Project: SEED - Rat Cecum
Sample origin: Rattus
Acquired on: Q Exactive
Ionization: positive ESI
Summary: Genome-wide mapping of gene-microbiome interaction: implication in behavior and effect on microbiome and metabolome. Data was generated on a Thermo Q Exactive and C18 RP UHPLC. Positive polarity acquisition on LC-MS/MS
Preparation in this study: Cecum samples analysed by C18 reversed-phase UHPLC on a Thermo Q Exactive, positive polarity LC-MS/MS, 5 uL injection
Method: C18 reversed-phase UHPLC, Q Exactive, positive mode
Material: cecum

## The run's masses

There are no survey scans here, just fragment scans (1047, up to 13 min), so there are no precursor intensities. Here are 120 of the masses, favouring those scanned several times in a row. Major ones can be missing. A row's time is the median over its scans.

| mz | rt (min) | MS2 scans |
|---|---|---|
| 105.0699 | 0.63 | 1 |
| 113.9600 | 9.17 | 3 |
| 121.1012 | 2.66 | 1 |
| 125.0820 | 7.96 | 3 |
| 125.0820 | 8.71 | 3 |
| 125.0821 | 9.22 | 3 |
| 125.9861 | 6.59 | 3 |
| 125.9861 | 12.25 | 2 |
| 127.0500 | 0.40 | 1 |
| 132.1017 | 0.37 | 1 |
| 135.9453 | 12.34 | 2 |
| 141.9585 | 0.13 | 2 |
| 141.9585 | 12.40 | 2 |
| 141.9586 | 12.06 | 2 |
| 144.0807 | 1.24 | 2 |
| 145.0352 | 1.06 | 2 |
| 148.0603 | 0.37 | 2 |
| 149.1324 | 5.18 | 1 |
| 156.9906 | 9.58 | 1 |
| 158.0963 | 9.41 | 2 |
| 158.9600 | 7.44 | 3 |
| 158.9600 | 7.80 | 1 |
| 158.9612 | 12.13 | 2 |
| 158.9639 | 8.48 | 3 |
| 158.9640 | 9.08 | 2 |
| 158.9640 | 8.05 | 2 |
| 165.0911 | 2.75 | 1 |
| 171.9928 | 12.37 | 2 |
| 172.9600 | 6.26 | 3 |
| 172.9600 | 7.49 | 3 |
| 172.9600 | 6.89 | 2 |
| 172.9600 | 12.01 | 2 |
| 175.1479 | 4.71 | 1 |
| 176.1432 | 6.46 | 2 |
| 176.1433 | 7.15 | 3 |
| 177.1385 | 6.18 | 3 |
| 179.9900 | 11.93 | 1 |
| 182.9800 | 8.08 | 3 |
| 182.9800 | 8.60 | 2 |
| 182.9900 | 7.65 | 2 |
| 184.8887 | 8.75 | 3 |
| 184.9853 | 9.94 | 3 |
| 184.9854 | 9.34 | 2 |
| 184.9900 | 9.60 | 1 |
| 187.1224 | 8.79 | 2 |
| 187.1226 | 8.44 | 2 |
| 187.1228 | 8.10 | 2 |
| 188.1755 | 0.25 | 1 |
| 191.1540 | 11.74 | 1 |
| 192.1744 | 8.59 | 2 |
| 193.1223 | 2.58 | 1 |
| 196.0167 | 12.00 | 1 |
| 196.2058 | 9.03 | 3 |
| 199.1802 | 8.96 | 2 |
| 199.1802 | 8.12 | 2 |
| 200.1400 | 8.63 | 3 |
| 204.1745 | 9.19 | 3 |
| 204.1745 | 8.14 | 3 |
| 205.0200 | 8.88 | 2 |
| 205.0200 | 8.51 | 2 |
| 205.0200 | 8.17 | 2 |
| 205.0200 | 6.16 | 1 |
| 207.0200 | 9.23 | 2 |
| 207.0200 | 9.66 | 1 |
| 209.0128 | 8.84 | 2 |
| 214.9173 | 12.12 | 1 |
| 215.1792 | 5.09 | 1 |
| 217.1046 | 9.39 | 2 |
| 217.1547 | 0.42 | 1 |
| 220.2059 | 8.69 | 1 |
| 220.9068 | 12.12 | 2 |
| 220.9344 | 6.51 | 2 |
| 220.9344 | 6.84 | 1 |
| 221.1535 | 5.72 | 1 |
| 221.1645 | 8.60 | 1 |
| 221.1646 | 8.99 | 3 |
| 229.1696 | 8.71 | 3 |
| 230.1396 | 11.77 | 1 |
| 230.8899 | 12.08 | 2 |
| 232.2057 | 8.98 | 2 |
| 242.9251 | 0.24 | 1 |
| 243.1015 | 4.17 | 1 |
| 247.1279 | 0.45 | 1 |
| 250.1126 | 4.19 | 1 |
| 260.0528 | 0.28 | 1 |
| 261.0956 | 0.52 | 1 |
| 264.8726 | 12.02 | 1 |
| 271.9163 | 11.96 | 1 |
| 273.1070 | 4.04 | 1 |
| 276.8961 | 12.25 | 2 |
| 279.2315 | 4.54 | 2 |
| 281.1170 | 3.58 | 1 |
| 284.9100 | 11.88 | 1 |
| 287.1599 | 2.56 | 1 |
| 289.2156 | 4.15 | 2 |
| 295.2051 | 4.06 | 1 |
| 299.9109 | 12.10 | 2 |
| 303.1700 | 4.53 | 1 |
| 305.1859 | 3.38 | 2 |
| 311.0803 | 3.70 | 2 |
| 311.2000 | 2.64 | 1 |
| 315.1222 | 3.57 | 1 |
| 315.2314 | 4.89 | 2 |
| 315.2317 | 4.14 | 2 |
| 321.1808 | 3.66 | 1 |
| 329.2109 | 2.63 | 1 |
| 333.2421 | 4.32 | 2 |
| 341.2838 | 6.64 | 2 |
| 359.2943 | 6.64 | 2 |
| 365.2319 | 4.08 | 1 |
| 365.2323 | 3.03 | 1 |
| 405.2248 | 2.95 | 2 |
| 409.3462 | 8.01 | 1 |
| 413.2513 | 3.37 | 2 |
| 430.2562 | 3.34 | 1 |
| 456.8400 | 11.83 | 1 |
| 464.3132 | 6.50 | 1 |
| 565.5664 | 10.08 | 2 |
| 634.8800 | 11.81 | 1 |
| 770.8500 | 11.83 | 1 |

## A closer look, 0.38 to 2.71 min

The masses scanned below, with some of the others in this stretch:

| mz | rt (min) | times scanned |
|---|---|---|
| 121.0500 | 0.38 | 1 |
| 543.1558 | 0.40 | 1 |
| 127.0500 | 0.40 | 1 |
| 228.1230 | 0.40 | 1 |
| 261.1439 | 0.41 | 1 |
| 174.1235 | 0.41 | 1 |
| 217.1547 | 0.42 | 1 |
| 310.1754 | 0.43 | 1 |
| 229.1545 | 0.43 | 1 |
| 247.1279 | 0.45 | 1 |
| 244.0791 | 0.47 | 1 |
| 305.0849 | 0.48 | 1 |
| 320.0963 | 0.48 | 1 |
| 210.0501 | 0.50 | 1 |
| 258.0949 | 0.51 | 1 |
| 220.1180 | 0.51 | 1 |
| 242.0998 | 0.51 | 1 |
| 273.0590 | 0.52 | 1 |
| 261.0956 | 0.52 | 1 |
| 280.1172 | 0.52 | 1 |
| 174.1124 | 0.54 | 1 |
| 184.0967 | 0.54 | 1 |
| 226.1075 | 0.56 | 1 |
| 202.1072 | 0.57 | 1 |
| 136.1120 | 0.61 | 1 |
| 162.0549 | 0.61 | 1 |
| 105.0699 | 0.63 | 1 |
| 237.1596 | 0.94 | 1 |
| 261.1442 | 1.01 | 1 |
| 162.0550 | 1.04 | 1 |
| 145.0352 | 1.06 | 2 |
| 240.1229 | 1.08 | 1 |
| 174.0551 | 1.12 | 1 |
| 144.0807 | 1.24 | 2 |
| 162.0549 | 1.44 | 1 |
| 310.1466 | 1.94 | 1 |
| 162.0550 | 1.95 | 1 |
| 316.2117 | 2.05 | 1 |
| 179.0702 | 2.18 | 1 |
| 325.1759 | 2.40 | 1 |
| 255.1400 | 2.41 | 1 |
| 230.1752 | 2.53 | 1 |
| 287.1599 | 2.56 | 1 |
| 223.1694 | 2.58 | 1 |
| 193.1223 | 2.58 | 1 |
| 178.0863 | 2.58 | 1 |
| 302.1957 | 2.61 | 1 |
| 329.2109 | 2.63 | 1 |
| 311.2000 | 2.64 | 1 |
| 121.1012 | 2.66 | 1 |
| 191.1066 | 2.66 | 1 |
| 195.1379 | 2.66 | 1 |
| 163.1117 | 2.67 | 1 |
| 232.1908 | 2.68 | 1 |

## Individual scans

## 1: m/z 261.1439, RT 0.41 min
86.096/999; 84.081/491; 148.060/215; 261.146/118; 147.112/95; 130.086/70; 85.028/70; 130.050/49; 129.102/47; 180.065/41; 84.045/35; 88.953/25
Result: C11H20N2O5, [M+H]+: Leu-Glu or an isomer (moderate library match). CC(C)CC(N)C(=O)NC(CCC(=O)O)C(=O)O.
Peak assignments:
- 261.146 precursor
- 148.060 C5H10NO4+
- 147.112 C6H15N2O2+
- 130.086 C6H12NO2+
- 130.050 C5H8NO3+
- 129.102 C6H13N2O+
- 86.096 C5H12N+
- 85.028 C4H5O2+
- 84.081 C5H10N+
- 84.045 C4H6NO+

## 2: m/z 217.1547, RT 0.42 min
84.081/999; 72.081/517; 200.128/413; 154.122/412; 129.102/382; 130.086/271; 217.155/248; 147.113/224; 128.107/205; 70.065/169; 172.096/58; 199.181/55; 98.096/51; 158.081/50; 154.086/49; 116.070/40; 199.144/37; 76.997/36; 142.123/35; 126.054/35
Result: C10H21N2O3+; most likely C10H20N2O3 as [M+H]+. No structure assigned. Confidence 0.96.
Peak assignments:
- 217.155 precursor
- 200.128 C10H18NO3+ (NH3 lost)
- 172.096 C8H14NO3+ (C2H7N lost)
- 158.081 C7H12NO3+ (C3H9N lost)
- 154.122 C9H16NO+ (CH5NO2 lost)
- 154.086 C8H12NO2+
- 147.113 C6H15N2O2+ (C4H6O lost)
- 130.086 C6H12NO2+ (C4H9NO lost)
- 129.102 C6H13N2O+ (C4H8O2 lost)
- 128.107 C7H14NO+ (C3H7NO2 lost)
- 98.096 C6H12N+
- 84.081 C5H10N+
- 72.081 C4H10N+
- 70.065 C4H8N+

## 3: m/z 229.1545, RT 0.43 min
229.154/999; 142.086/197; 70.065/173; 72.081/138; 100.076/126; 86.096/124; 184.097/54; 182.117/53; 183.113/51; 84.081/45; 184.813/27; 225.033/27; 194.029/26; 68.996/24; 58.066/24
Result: Ion formula C11H21N2O3+; adduct and structure open. Confidence 1.00.
Peak assignments:
- 229.154 precursor
- 184.097 C9H14NO3+ (C2H7N lost)
- 183.113 C9H15N2O2+ (C2H6O lost)
- 182.117 C10H16NO2+ (CH5NO lost)
- 142.086 C7H12NO2+ (C4H9NO lost)
- 100.076 C5H10NO+
- 86.096 C5H12N+
- 84.081 C5H10N+
- 72.081 C4H10N+
- 70.065 C4H8N+
- 68.996 C3HO2+
- 58.066 C3H8N+

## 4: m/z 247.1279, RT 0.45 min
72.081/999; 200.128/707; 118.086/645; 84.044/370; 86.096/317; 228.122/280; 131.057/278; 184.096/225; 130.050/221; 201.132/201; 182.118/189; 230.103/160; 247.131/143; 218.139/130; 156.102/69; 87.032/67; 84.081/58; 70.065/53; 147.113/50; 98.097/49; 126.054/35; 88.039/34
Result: C10H19N2O5+; most likely C10H18N2O5 as [M+H]+. No structure assigned. Confidence 0.97. Class: Carboxylic acids and derivatives.
Peak assignments:
- 247.131 precursor
- 184.096 C9H14NO3+ (CH5NO2 lost)
- 156.102 C8H14NO2+ (C2H5NO3 lost)
- 147.113 C6H15N2O2+
- 130.050 C5H8NO3+
- 118.086 C5H12NO2+
- 98.097 C6H12N+
- 86.096 C5H12N+
- 84.081 C5H10N+
- 84.044 C4H6NO+
- 72.081 C4H10N+
- 70.065 C4H8N+
Possible structures for C10H18N2O5 [M+H]+ (probability):
- gamma-glutamylvaline, CC(C)C(NC(=O)CCC(N)C(=O)O)C(=O)O: 44%
- 2-amino-5-[[(1S)-1-carboxybutyl]amino]-5-oxopentanoic acid, CCCC(NC(=O)CCC(N)C(=O)O)C(=O)O: 9%
- H-glu-val-oh, CC(C)C(NC(=O)C(N)CCC(=O)O)C(=O)O: 3%
- other: 44%

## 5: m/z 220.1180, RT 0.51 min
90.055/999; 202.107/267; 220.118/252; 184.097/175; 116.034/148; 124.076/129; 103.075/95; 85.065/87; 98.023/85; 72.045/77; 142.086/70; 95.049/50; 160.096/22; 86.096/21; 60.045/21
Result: [M+H]+, C9H17NO5, CC(C)(CO)C(O)C(=O)NCCC(=O)O, pantothenic acid [level 2].
Peak assignments:
- 220.118 precursor
- 202.107 C9H16NO4+ (H2O lost)
- 184.097 C9H14NO3+ (2 H2O lost)
- 160.096 C7H14NO3+ (C2H4O2 lost)
- 142.086 C7H12NO2+ (C2H6O3 lost)
- 124.076 C7H10NO+
- 116.034 C4H6NO3+
- 103.075 C5H11O2+
- 98.023 C4H4NO2+
- 95.049 C6H7O+
- 90.055 C3H8NO2+
- 86.096 C5H12N+
- 85.065 C5H9O+
- 72.045 C3H6NO+

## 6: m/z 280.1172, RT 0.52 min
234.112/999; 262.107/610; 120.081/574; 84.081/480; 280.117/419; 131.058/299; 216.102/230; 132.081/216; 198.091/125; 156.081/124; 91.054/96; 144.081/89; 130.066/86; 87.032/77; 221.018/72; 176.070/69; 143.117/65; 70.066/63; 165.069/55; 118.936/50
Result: Ion formula C14H18NO5+; adduct and structure open. Confidence 0.93.
Peak assignments:
- 280.117 precursor
- 262.107 C14H16NO4+ (H2O lost)
- 234.112 C13H16NO3+ (CH2O2 lost)
- 216.102 C13H14NO2+ (CH2O2 + H2O lost)
- 198.091 C13H12NO+
- 176.070 C10H10NO2+
- 165.069 C13H9+
- 156.081 C11H10N+
- 144.081 C10H10N+
- 132.081 C9H10N+
- 130.066 C9H8N+
- 120.081 C8H10N+
- 91.054 C7H7+
- 84.081 C5H10N+
- 70.066 C4H8N+

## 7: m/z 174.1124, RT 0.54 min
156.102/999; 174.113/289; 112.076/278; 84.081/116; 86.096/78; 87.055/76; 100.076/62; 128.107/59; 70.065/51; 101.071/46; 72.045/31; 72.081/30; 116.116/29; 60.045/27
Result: C8H16NO3+; most likely C8H15NO3 as [M+H]+. No structure assigned. Confidence 0.97.
Peak assignments:
- 174.113 precursor
- 156.102 C8H14NO2+ (H2O lost)
- 128.107 C7H14NO+ (CH2O2 lost)
- 112.076 C6H10NO+ (C2H6O2 lost)
- 100.076 C5H10NO+ (C3H6O2 lost)
- 86.096 C5H12N+ (C3H4O3 lost)
- 84.081 C5H10N+ (C3H6O3 lost)
- 70.065 C4H8N+

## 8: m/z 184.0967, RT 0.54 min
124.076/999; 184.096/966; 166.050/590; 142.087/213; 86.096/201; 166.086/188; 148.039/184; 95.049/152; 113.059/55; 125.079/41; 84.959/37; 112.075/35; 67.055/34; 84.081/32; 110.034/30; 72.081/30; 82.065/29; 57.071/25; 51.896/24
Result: Appears at about the same time as scan 5, and together they fit one molecule, C9H17NO5, as [M+H]+ there and [M+H-2H2O]+ here. The ion is then C9H14NO3+.
Peak assignments:
- 184.096 precursor
- 166.086 C9H12NO2+ (H2O lost)
- 142.087 C7H12NO2+ (C2H2O lost)
- 124.076 C7H10NO+ (C2H4O2 lost)
- 113.059 C6H9O2+ (C3H5NO lost)
- 95.049 C6H7O+ (C3H7NO2 lost)
- 86.096 C5H12N+ (C4H2O3 lost)

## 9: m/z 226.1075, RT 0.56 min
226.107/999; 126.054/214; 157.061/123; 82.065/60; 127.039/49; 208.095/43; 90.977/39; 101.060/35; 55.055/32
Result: Ion formula C11H16NO4+; adduct and structure open. Confidence 0.98.
Peak assignments:
- 226.107 precursor
- 127.039 C6H7O3+ (C5H9NO lost)
- 126.054 C6H8NO2+
- 101.060 C5H9O2+
- 82.065 C5H8N+
- 55.055 C4H7+

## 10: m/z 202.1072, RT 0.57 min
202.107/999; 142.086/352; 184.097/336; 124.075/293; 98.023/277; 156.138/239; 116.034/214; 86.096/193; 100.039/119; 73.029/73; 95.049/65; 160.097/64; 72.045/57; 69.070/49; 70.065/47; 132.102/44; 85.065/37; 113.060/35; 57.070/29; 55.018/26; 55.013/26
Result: Comes out with scan 5, and together they fit one molecule, C9H17NO5, as [M+H]+ there and [M+H-H2O]+ here. So this ion is probably C9H16NO4+.
Peak assignments:
- 202.107 precursor
- 184.097 C9H14NO3+ (H2O lost)
- 160.097 C7H14NO3+ (C2H2O lost)
- 142.086 C7H12NO2+ (C2H4O2 lost)
- 132.102 C6H14NO2+ (C3H2O2 lost)
- 124.075 C7H10NO+ (C2H6O3 lost)
- 116.034 C4H6NO3+ (C5H10O lost)
- 113.060 C6H9O2+ (C3H7NO2 lost)
- 100.039 C4H6NO2+
- 98.023 C4H4NO2+
- 95.049 C6H7O+
- 86.096 C5H12N+
- 85.065 C5H9O+
- 73.029 C3H5O2+
- 72.045 C3H6NO+
- 70.065 C4H8N+
- 69.070 C5H9+
- 57.070 C4H9+
- 55.018 C3H3O+

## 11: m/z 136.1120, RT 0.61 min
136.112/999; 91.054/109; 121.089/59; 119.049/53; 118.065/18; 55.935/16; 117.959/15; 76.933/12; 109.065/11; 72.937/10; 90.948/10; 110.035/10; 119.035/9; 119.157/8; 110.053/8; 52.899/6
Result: Ion formula C9H14N+; adduct and structure open. Confidence 1.00.
Peak assignments:
- 136.112 precursor
- 121.089 C8H11N+•
- 91.054 C7H7+ (C2H7N lost)

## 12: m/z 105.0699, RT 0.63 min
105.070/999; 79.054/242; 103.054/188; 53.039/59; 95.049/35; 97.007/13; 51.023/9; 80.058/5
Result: Ion formula C8H9+; adduct and structure open. Confidence 1.00.
Peak assignments:
- 105.070 precursor
- 79.054 C6H7+ (C2H2 lost)
- 53.039 C4H5+ (C4H4 lost)

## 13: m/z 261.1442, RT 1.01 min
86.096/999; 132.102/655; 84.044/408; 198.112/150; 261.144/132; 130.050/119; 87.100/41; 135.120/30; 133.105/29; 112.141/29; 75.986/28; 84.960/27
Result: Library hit: gamma-Glutamylleucine; C11H20N2O5; [M+H]+; CC(C)CC(NC(=O)CCC(N)C(=O)O)C(=O)O. Stereochemistry is not determined.
Peak assignments:
- 261.144 precursor
- 198.112 C10H16NO3+ (CH5NO2 lost)
- 132.102 C6H14NO2+
- 130.050 C5H8NO3+
- 86.096 C5H12N+
- 84.044 C4H6NO+

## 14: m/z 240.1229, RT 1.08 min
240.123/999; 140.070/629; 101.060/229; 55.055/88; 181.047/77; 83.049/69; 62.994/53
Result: Ion formula C12H18NO4+; adduct and structure open. Confidence 0.99.
Peak assignments:
- 240.123 precursor
- 140.070 C7H10NO2+
- 101.060 C5H9O2+
- 83.049 C5H7O+
- 55.055 C4H7+
Possible structures for C12H17NO4 [M+H]+ (probability):
- CCc1c(O)c(=O)ccn1CCCCC(=O)O (in silico): 17%
- other: 83%

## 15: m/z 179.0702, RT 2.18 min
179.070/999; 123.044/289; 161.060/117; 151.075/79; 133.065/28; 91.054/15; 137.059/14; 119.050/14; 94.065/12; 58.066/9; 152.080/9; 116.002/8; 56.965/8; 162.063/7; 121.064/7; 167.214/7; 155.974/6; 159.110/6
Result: C10H11O3+; most likely C10H10O3 as [M+H]+. No structure assigned. Confidence 0.94.
Peak assignments:
- 179.070 precursor
- 161.060 C10H9O2+ (H2O lost)
- 151.075 C9H11O2+ (CO lost)
- 137.059 C8H9O2+ (C2H2O lost)
- 133.065 C9H9O+ (CH2O2 lost)
- 123.044 C7H7O2+ (C3H4O lost)
- 119.050 C8H7O+ (C2H4O2 lost)
- 91.054 C7H7+ (C3H4O3 lost)
Possible structures for C10H10O3 [M+H]+ (probability):
- 5,6-dihydroxy-2-methyl-2,3-dihydroinden-1-one, CC1Cc2cc(O)c(O)cc2C1=O: 18%
- 3-(3,4-dihydroxyphenyl)-2-methylprop-2-enal, CC(C=O)=Cc1ccc(O)c(O)c1: 4%
- 6,7-dihydroxy-3,4-dihydro-2H-naphthalen-1-one, O=C1CCCc2cc(O)c(O)cc21: 3%
- other: 75%

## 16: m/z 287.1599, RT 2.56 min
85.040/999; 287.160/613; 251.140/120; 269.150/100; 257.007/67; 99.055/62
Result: C13H23N2O5+; most likely C13H22N2O5 as [M+H]+. No structure assigned. Confidence 0.83.
Peak assignments:
- 287.160 precursor
- 269.150 C13H21N2O4+ (H2O lost)
- 251.140 C13H19N2O3+ (2 H2O lost)
- 99.055 C4H7N2O+
- 85.040 C3H5N2O+
Possible structures for C13H22N2O5 [M+H]+ (probability):
- O=C(O)CCCCCCCC(C(=O)O)C1CNC(=O)N1 (in silico): 13%
- other: 87%

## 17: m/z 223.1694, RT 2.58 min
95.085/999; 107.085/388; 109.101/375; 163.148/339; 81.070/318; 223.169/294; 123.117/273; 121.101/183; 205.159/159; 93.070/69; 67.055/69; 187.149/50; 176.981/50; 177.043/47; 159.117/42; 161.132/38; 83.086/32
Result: Ion formula C14H23O2+; adduct and structure open. Confidence 1.00.
Peak assignments:
- 223.169 precursor
- 205.159 C14H21O+ (H2O lost)
- 187.149 C14H19+ (2 H2O lost)
- 163.148 C12H19+ (C2H4O2 lost)
- 159.117 C12H15+
- 123.117 C9H15+
- 121.101 C9H13+
- 109.101 C8H13+
- 107.085 C8H11+
- 95.085 C7H11+
- 93.070 C7H9+
- 81.070 C6H9+
- 67.055 C5H7+

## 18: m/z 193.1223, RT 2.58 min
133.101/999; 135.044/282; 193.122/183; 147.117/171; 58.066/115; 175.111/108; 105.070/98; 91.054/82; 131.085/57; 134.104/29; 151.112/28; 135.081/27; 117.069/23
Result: Ion formula C12H17O2+; adduct and structure open. Confidence 1.00.
Peak assignments:
- 193.122 precursor
- 175.111 C12H15O+ (H2O lost)
- 147.117 C11H15+ (CH2O2 lost)
- 135.044 C8H7O2+ (C4H10 lost)
- 133.101 C10H13+ (C2H4O2 lost)
- 131.085 C10H11+ (C2H6O2 lost)
- 105.070 C8H9+ (C4H8O2 lost)
- 91.054 C7H7+

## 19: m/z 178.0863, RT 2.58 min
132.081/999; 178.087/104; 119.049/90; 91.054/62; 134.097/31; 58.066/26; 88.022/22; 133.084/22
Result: C10H12NO2+; most likely C10H11NO2 as [M+H]+. No structure assigned. Confidence 0.95.
Peak assignments:
- 178.087 precursor
- 132.081 C9H10N+ (CH2O2 lost)
- 119.049 C8H7O+ (C2H5NO lost)
- 91.054 C7H7+ (C3H5NO2 lost)
Possible structures for C10H11NO2 [M+H]+ (probability):
- 1,2,3,4-Tetrahydroisoquinoline-3-carboxylic acid, O=C(O)C1Cc2ccccc2CN1: 12%
- O=C(O)C1NCCc2ccccc21: 3%
- other: 85%

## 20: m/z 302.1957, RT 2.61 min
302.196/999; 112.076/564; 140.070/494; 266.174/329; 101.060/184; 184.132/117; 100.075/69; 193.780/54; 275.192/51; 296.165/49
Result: C15H28NO5+; most likely C15H27NO5 as [M+H]+. No structure assigned. Confidence 0.91.
Peak assignments:
- 302.196 precursor
- 266.174 C15H24NO3+ (2 H2O lost)
- 140.070 C7H10NO2+
- 112.076 C6H10NO+
- 101.060 C5H9O2+
- 100.075 C5H10NO+

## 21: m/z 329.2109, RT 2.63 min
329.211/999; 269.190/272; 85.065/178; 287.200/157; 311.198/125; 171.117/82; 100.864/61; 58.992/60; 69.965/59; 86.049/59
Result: Ion formula C21H29O3+; adduct and structure open. Confidence 0.98.
Peak assignments:
- 329.211 precursor
- 287.200 C19H27O2+ (C2H2O lost)
- 269.190 C19H25O+ (C2H4O2 lost)
- 171.117 C13H15+
- 85.065 C5H9O+
Possible structures for C21H28O3 [M+H]+ (probability):
- CC(=O)C1CCC2C3CC=C4CC(=O)CCC4(C)C3C(=O)CC12C: 16%
- 11-Ketoprogesterone, CC(=O)C1CCC2C3CCC4=CC(=O)CCC4(C)C3C(=O)CC12C: 16%
- CC(=O)OC1=CC2=CCC3C4CCC(=O)C4(C)CCC3C2(C)CC1: 11%
- CC(=O)C1CCC2C3C(O)=CC4=CC(=O)CCC4(C)C3CCC12C: 9%
- CC(=O)OC1=CCC2(C)C(=C1)CCC1C3CCC(=O)C3(C)CCC12: 7%
- other: 41%

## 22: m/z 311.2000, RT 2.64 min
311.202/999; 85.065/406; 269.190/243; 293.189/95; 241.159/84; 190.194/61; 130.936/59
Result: Ion formula C21H27O2+; adduct and structure open. Confidence 0.99.
Peak assignments:
- 311.202 precursor
- 293.189 C21H25O+ (H2O lost)
- 269.190 C19H25O+ (C2H2O lost)
- 241.159 C17H21O+ (C4H6O lost)
- 85.065 C5H9O+

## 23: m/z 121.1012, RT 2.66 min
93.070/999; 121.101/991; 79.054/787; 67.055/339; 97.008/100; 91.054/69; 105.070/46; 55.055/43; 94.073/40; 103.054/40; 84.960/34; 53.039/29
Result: Ion formula C9H13+; adduct and structure open. Confidence 1.00.
Peak assignments:
- 121.101 precursor
- 105.070 C8H9+ (CH4 lost)
- 93.070 C7H9+ (C2H4 lost)
- 91.054 C7H7+ (C2H6 lost)
- 79.054 C6H7+ (C3H6 lost)
- 67.055 C5H7+ (C4H6 lost)
- 55.055 C4H7+ (C5H6 lost)

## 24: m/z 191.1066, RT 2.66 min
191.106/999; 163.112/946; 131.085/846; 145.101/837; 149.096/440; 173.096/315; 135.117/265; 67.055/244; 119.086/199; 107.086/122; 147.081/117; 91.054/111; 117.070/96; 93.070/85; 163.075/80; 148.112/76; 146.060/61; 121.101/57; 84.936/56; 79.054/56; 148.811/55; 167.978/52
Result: Ion formula C12H15O2+; adduct and structure open. Confidence 1.00.
Peak assignments:
- 191.106 precursor
- 173.096 C12H13O+ (H2O lost)
- 163.112 C11H15O+ (CO lost)
- 163.075 C10H11O2+ (C2H4 lost)
- 149.096 C10H13O+ (C2H2O lost)
- 147.081 C10H11O+ (C2H4O lost)
- 145.101 C11H13+ (CH2O2 lost)
- 135.117 C10H15+ (C2O2 lost)
- 131.085 C10H11+ (C2H4O2 lost)
- 121.101 C9H13+ (C3H2O2 lost)
- 119.086 C9H11+ (C3H4O2 lost)
- 117.070 C9H9+ (C3H6O2 lost)
- 107.086 C8H11+ (C4H4O2 lost)
- 93.070 C7H9+ (C5H6O2 lost)
- 91.054 C7H7+
- 79.054 C6H7+
- 67.055 C5H7+

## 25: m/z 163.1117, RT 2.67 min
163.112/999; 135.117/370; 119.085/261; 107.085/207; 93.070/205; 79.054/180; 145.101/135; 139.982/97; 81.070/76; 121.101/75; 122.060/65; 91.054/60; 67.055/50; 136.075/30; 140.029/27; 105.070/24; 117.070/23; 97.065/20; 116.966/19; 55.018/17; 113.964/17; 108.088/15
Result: Ion formula C11H15O+; adduct and structure open. Confidence 1.00.
Peak assignments:
- 163.112 precursor
- 145.101 C11H13+ (H2O lost)
- 135.117 C10H15+ (CO lost)
- 121.101 C9H13+ (C2H2O lost)
- 119.085 C9H11+ (C2H4O lost)
- 117.070 C9H9+ (C2H6O lost)
- 107.085 C8H11+ (C3H4O lost)
- 105.070 C8H9+ (C3H6O lost)
- 97.065 C6H9O+ (C5H6 lost)
- 93.070 C7H9+ (C4H6O lost)
- 91.054 C7H7+ (C4H8O lost)
- 81.070 C6H9+ (C5H6O lost)
- 79.054 C6H7+ (C5H8O lost)
- 67.055 C5H7+ (C6H8O lost)
- 55.018 C3H3O+

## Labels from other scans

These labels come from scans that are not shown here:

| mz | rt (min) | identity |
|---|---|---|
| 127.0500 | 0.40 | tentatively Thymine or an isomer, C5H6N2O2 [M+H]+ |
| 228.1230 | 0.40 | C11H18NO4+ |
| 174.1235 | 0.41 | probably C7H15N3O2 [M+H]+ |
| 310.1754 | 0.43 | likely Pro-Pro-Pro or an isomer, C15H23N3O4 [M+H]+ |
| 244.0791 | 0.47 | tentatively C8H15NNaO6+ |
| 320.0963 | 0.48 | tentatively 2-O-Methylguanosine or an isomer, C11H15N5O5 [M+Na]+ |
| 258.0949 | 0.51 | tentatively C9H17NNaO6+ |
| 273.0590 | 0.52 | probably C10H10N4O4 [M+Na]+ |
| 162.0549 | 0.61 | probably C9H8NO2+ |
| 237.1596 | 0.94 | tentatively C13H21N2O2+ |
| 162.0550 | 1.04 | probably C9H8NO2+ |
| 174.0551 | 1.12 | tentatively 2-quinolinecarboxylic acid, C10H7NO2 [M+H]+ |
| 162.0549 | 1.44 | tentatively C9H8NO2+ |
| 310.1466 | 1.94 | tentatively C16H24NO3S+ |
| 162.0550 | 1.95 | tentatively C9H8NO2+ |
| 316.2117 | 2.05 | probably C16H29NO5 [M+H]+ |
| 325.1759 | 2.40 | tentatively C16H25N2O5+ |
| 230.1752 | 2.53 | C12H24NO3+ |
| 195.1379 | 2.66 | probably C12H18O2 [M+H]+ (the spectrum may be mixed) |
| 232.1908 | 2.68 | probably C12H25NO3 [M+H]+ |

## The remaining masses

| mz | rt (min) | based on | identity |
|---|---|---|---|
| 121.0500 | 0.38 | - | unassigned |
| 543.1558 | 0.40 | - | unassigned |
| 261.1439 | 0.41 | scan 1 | tentatively Leu-Glu or an isomer, C11H20N2O5 [M+H]+ |
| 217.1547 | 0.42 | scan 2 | probably C10H20N2O3 [M+H]+ |
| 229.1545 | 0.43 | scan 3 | C11H21N2O3+ |
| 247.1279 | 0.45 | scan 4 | probably C10H18N2O5 [M+H]+ |
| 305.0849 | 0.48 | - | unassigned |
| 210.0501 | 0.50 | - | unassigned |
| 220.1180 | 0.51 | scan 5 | putatively pantothenic acid, C9H17NO5 [M+H]+ |
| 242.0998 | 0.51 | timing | probably [M+Na]+ of the molecule that gives 220.1180 (putatively pantothenic acid) |
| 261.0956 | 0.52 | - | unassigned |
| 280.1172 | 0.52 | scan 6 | C14H18NO5+ |
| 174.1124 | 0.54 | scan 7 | probably C8H15NO3 [M+H]+ |
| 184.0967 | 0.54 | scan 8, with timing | probably [M+H-2H2O]+ of the molecule that gives 220.1180 (putatively pantothenic acid) |
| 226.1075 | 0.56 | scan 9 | C11H16NO4+ |
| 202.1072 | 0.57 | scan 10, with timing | probably [M+H-H2O]+ of the molecule that gives 220.1180 (putatively pantothenic acid) |
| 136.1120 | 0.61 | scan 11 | C9H14N+ |
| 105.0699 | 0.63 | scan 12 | C8H9+ |
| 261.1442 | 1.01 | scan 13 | putatively gamma-Glutamylleucine or an isomer, C11H20N2O5 [M+H]+ |
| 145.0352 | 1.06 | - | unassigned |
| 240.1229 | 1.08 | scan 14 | C12H18NO4+ |
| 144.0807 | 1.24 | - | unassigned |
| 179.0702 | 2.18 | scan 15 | probably C10H10O3 [M+H]+ |
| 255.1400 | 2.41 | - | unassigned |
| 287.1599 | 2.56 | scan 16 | probably C13H22N2O5 [M+H]+ |
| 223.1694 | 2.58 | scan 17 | C14H23O2+ |
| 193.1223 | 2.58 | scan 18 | C12H17O2+ |
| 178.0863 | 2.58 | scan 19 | probably C10H11NO2 [M+H]+ |
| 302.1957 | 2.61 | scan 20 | probably C15H27NO5 [M+H]+ |
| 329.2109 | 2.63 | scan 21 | C21H29O3+ |
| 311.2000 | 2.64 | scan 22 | C21H27O2+ |
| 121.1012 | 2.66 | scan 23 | C9H13+ |
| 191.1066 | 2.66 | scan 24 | C12H15O2+ |
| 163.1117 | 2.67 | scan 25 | C11H15O+ |

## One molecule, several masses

- At 0.51 min, 4 masses probably come from one molecule, putatively pantothenic acid (C9H17NO5): 220.1180 [M+H]+, 242.0998 [M+Na]+, 202.1072 [M+H-H2O]+ and 184.0967 [M+H-2H2O]+.